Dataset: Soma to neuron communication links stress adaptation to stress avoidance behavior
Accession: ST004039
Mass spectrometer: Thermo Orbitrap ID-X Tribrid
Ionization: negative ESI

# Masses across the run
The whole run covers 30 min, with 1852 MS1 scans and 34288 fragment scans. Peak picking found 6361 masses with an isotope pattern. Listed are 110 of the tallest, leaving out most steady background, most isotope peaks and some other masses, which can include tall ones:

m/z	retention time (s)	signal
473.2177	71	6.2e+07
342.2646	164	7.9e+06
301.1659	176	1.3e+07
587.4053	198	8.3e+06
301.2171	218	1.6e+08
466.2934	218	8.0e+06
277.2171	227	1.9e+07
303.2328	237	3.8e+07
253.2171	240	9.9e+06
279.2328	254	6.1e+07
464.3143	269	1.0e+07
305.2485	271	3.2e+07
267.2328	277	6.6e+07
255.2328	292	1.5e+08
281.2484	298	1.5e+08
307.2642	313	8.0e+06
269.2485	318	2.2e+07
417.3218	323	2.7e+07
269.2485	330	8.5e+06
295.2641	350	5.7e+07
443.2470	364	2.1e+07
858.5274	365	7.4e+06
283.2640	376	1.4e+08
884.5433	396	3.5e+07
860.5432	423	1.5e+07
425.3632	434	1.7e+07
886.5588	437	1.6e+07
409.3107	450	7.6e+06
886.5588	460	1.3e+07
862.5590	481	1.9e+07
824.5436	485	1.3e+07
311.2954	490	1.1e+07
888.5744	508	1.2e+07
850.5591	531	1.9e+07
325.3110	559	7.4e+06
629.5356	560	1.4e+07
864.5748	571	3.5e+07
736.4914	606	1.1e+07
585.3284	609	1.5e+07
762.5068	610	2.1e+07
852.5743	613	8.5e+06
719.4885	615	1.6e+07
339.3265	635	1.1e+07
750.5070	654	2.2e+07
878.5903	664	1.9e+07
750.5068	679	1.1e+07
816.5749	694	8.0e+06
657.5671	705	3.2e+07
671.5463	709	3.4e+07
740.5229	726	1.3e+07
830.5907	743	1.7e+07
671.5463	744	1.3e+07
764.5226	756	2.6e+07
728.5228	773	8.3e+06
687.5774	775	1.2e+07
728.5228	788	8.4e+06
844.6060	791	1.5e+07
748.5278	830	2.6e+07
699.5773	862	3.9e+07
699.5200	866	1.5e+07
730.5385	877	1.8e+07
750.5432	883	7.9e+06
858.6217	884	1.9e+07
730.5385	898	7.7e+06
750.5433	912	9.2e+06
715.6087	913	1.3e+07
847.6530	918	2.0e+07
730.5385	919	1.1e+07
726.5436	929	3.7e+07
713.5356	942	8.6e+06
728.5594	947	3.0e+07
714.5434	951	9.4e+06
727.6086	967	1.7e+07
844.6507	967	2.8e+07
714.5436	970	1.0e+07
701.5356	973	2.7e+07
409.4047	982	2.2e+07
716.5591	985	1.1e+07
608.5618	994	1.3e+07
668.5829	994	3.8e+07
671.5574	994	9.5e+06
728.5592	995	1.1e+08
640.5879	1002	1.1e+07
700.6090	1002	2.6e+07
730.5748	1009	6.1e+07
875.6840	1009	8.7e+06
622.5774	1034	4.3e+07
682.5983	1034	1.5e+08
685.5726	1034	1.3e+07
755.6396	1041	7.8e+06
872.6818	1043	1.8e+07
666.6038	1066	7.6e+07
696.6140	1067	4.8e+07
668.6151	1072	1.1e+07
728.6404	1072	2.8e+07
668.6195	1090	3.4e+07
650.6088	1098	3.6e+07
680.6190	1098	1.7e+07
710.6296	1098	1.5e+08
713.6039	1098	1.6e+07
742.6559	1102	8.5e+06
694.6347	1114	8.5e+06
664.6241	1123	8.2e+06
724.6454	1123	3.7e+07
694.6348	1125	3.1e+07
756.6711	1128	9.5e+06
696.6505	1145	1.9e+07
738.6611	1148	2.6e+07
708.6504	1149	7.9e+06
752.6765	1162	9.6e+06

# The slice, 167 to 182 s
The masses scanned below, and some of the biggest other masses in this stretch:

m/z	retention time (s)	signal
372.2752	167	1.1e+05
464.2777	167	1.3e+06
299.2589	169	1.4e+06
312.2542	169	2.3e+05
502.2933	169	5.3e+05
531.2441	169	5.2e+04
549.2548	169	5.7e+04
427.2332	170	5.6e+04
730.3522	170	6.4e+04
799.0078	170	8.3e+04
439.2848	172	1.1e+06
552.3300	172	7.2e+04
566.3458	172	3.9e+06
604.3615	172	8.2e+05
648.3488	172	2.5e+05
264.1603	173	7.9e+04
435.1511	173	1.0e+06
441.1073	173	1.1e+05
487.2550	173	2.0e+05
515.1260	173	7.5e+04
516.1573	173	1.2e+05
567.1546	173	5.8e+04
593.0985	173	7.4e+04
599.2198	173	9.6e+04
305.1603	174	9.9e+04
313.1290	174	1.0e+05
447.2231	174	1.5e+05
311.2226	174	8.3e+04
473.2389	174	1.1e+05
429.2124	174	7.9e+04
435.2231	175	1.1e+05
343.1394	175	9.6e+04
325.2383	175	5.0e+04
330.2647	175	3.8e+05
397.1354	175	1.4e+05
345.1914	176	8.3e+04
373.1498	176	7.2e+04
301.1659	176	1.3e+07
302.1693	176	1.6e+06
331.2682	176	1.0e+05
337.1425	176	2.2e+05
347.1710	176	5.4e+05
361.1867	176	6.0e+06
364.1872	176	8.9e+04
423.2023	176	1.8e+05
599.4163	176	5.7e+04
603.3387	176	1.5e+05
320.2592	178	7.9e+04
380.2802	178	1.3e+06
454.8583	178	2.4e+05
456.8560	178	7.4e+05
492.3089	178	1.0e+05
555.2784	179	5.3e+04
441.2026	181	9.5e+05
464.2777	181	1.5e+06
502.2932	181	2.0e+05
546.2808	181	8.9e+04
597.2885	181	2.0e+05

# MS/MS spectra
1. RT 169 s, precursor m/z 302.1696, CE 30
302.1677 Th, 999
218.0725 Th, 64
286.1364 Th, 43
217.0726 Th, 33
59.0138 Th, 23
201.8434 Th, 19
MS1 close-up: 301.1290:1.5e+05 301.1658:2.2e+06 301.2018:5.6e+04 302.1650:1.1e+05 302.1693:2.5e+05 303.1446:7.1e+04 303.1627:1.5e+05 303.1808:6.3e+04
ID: Best ion formula, uncertain: C15H25O6-. The selected precursor is its M+1 isotope peak.

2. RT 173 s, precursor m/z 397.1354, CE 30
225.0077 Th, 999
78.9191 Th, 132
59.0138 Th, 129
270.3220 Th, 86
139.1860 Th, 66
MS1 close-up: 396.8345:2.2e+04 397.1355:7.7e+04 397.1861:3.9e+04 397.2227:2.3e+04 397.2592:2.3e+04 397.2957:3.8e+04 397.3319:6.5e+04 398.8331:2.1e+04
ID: Candidate ion formulas, none certain: C19H26ClN2O3S-, score 0.19. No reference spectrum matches. The spectrum may be mixed.

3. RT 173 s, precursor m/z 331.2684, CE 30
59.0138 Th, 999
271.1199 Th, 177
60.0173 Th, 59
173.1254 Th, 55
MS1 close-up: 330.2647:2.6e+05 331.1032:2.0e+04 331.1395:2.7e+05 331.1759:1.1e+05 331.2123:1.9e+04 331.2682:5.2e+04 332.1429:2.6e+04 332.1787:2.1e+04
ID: Ion formula C18H36NO4-; adduct and structure open. The selected precursor is its M+1 isotope peak. The spectrum may be mixed.

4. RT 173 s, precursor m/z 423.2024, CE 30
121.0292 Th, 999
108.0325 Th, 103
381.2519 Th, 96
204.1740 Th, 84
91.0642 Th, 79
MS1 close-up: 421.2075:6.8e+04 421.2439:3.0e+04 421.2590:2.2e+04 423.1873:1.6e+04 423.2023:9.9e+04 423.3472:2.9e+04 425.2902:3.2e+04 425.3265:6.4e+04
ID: Best ion formula, uncertain: C22H31O8-. A better scan would help confirm this.
Annotated peaks:
  121.0292: C7H5O2-

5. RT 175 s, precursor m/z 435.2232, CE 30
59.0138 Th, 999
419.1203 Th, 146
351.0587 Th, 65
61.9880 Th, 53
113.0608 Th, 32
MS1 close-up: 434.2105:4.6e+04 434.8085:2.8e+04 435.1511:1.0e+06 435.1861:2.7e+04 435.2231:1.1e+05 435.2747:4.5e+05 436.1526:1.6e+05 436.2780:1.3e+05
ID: Best ion formula, uncertain: C20H35O10-. A better scan would help confirm this. The spectrum may be mixed.
Annotated peaks:
  59.0138: C2H3O2-

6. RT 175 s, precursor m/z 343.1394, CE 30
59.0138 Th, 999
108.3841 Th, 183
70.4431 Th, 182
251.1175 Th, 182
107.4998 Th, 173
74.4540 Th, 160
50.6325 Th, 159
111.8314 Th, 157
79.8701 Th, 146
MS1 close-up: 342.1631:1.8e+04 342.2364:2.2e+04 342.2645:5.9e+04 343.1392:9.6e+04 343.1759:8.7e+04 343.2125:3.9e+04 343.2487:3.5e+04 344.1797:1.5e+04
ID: Best ion formula, uncertain: C16H23O8-. Much of the strong signal is not assigned to this ion. The spectrum may be mixed.

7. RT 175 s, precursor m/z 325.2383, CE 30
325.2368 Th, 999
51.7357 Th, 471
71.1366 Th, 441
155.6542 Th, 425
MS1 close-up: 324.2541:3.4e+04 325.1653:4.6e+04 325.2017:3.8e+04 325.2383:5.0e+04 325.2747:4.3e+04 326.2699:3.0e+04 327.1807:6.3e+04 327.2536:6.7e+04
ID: Ion formula C19H33O4-; adduct and structure open. A better scan would help confirm this. The spectrum may be mixed.

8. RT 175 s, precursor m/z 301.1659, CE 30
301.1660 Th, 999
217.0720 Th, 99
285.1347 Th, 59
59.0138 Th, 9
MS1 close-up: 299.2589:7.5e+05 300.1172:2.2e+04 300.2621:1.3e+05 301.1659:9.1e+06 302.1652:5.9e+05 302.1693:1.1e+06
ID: Best ion formula, uncertain: C15H25O6-. This ion alone may not settle the call.
Annotated peaks:
  301.1660: C15H25O6- (precursor)
  285.1347: C14H21O6-
  217.0720: C9H13O6-
  59.0138: C2H3O2-

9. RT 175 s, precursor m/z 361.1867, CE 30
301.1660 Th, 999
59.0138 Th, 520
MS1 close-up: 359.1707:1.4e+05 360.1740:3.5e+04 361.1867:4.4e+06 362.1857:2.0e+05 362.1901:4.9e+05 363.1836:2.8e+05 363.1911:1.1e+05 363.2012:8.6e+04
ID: Best ion formula, uncertain: C17H29O8-. This ion alone may not settle the call.
Annotated peaks:
  301.1660: C15H25O6-
  59.0138: C2H3O2-

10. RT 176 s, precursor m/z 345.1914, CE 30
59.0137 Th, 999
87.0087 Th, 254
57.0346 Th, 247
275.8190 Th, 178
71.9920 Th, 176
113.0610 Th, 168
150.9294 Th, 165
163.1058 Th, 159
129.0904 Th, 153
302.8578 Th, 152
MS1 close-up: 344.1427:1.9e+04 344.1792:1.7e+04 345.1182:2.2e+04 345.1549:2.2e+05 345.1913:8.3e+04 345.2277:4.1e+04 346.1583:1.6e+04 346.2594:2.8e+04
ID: Ion formula C17H29O7-; adduct and structure open. A better scan would help confirm this. The spectrum may be mixed.
Annotated peaks:
  113.0610: C6H9O2-
  87.0087: C3H3O3-
  59.0137: C2H3O2-
  57.0346: C3H5O-

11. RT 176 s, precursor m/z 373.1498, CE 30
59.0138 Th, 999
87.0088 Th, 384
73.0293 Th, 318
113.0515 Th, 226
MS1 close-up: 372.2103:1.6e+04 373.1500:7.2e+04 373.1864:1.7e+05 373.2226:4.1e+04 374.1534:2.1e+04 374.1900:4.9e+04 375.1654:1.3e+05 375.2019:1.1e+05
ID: Ion formula C17H25O9-; adduct and structure open.
Annotated peaks:
  87.0088: C3H3O3-
  73.0293: C3H5O2-
  59.0138: C2H3O2-

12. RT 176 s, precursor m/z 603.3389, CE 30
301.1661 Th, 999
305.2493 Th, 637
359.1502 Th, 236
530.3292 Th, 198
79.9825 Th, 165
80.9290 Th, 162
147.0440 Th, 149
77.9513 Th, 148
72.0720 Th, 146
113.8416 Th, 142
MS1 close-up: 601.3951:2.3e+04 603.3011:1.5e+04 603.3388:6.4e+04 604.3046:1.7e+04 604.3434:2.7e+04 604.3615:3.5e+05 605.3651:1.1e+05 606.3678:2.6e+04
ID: Appears at about the same time as scan 8, and the two masses fit one molecule, C15H26O6, as [M-H]- there and [2M-H]- here. So this ion is probably C30H51O12-.
Annotated peaks:
  305.2493: C20H33O2-
  301.1661: C15H25O6-

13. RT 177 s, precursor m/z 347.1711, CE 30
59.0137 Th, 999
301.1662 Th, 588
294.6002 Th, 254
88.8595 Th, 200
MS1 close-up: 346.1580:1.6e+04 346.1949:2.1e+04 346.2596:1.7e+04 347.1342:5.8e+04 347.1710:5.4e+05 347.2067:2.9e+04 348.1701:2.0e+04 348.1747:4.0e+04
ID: Elutes with scan 8, and together they fit one molecule, C15H26O6, as [M-H]- there and [M+HCOO]- here. The ion is then C16H27O8-.
Annotated peaks:
  301.1662: C15H25O6-
  59.0137: C2H3O2-

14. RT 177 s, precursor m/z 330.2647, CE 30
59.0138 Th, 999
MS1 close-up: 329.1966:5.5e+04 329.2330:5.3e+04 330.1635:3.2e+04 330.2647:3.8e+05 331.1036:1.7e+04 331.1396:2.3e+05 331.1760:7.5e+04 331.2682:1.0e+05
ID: C18H36NO4-; most likely C18H37NO4 as [M-H]-. No structure assigned. A better scan would help confirm this.
Annotated peaks:
  59.0138: C2H3O2-

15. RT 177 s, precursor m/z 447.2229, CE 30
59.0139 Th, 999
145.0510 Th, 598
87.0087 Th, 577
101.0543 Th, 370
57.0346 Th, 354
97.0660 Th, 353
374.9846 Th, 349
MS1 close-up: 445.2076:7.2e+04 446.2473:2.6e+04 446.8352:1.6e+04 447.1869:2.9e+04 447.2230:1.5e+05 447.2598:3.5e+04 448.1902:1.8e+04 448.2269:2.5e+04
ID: Best ion formula, uncertain: C21H35O10-.
Annotated peaks:
  145.0510: C6H9O4-
  97.0660: C6H9O-
  87.0087: C3H3O3-
  59.0139: C2H3O2-
  57.0346: C3H5O-

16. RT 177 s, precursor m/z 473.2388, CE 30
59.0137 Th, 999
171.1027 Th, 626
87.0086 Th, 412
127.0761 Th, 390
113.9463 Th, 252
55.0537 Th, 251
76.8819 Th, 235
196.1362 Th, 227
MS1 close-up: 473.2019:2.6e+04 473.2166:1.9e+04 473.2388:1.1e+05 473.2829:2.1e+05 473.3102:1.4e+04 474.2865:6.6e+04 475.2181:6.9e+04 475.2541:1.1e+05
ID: Best ion formula, uncertain: C23H37O10-. A better scan would help confirm this. The spectrum may be mixed.
Annotated peaks:
  171.1027: C9H15O3-
  127.0761: C7H11O2-
  87.0086: C3H3O3-
  59.0137: C2H3O2-

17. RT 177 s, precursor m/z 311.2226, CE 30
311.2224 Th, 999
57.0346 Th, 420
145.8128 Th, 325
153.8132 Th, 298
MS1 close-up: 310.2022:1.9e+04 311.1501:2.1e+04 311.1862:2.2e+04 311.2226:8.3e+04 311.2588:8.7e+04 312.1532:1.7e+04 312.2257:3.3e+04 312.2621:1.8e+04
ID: Best ion formula, uncertain: C18H31O4-. A better scan would help confirm this. The spectrum may be mixed.

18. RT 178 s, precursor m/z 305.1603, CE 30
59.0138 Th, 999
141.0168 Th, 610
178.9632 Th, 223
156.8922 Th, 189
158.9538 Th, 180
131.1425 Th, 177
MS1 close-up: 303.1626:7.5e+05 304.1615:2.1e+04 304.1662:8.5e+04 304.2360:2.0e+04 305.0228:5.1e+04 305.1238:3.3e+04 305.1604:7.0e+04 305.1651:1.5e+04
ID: Best ion formula, uncertain: C14H25O7-. A better scan would help confirm this. The spectrum may be mixed.

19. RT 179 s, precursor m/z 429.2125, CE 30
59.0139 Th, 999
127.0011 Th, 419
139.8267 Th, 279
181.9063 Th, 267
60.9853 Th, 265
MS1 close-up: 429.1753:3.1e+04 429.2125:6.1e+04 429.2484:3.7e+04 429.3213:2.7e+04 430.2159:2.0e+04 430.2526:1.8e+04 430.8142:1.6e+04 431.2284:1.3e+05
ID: Best ion formula, uncertain: C21H33O9-. A better scan would help confirm this. Much of the strong signal is not assigned to this ion. The spectrum may be mixed.

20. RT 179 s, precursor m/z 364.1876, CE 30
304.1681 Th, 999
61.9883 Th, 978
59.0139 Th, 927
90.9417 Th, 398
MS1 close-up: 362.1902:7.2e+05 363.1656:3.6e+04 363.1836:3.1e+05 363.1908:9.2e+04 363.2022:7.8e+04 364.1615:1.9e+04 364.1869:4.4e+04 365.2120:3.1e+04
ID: Ion formula C18H26N3O5-; adduct and structure open. A better scan would help confirm this.
Annotated peaks:
  59.0139: C2H3O2-

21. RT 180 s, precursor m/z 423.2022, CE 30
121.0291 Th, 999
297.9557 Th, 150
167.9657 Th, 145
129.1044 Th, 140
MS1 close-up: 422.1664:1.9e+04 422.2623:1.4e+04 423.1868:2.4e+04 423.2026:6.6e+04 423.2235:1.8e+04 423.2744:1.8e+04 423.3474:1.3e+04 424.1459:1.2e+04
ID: Ion formula C22H31O8-; adduct and structure open.
Annotated peaks:
  121.0291: C7H5O2-

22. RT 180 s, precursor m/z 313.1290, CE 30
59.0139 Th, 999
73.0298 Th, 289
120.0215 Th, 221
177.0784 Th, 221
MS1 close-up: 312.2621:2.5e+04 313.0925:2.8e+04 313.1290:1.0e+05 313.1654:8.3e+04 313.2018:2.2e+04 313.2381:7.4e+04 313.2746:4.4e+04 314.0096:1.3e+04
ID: Best ion formula, uncertain: C15H21O7-. A better scan would help confirm this. The spectrum may be mixed.
Annotated peaks:
  120.0215: C7H4O2-•
  73.0298: C3H5O2-
  59.0139: C2H3O2-

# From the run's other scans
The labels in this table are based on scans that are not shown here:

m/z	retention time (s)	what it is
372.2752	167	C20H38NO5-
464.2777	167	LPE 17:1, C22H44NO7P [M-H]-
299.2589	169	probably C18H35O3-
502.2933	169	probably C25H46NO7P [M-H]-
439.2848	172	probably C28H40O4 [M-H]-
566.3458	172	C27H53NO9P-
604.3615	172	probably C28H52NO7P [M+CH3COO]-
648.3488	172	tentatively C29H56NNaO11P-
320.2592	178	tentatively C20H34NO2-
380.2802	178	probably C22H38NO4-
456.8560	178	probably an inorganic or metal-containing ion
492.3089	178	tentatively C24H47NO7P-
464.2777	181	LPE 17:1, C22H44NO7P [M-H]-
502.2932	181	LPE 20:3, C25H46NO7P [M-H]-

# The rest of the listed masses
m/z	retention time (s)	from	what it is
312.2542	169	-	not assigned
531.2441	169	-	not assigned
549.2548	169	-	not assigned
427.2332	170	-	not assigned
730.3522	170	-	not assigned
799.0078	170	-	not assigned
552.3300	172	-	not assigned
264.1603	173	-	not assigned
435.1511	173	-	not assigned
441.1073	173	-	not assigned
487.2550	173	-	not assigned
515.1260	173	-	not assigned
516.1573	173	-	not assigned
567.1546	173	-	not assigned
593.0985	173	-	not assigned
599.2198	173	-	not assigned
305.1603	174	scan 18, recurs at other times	tentatively C14H25O7- (the spectrum may be mixed) (perhaps background, or a peak's tail)
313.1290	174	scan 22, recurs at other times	tentatively C15H21O7- (the spectrum may be mixed) (perhaps background, or a peak's tail)
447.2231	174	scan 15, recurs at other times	tentatively C21H35O10- (perhaps background, or a peak's tail)
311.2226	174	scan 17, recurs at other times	tentatively C18H31O4- (the spectrum may be mixed) (perhaps background, or a peak's tail)
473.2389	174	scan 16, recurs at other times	tentatively C23H37O10- (the spectrum may be mixed) (perhaps background, or a peak's tail)
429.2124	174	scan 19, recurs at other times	tentatively C21H33O9- (the spectrum may be mixed) (perhaps background, or a peak's tail)
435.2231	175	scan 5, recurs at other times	tentatively C20H35O10- (the spectrum may be mixed) (perhaps background, or a peak's tail)
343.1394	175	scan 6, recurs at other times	tentatively C16H23O8- (the spectrum may be mixed) (perhaps background, or a peak's tail)
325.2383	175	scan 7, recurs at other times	probably C19H33O4- (the spectrum may be mixed) (perhaps background, or a peak's tail)
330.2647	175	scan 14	probably C18H37NO4 [M-H]-
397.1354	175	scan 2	not assigned
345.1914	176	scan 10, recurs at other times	probably C17H29O7- (the spectrum may be mixed) (perhaps background, or a peak's tail)
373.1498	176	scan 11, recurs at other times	C17H25O9- (perhaps background, or a peak's tail)
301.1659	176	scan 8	tentatively C15H25O6-, which with 347.1710, 337.1425 and 603.3387 fits [M-H]- of C15H26O6
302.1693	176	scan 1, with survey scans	probably an isotope peak of 301.1659
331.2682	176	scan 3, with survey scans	probably an isotope peak of 330.2647
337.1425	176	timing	probably [M+Cl]- of the molecule that gives 301.1659 (tentatively C15H26O6)
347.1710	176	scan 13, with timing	probably [M+HCOO]- of the molecule that gives 301.1659 (tentatively C15H26O6)
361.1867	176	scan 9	tentatively C17H29O8-
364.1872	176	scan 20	probably C18H26N3O5-
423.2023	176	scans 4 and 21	tentatively C22H31O8-
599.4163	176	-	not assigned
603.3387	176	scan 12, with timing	probably [2M-H]- of the molecule that gives 301.1659 (tentatively C15H26O6)
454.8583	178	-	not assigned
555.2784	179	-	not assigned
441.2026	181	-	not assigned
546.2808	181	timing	probably [M-H+CH3COONa]- of the molecule that gives 464.2777 (LPE 17:1)
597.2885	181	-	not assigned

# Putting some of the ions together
- At 176 s, 4 masses probably come from one molecule, C15H26O6: 301.1659 [M-H]-, 347.1710 [M+HCOO]-, 337.1425 [M+Cl]- and 603.3387 [2M-H]-.
- At 181 s, 2 masses probably come from one molecule, LPE 17:1 (C22H44NO7P): 464.2777 [M-H]- and 546.2808 [M-H+CH3COONa]-.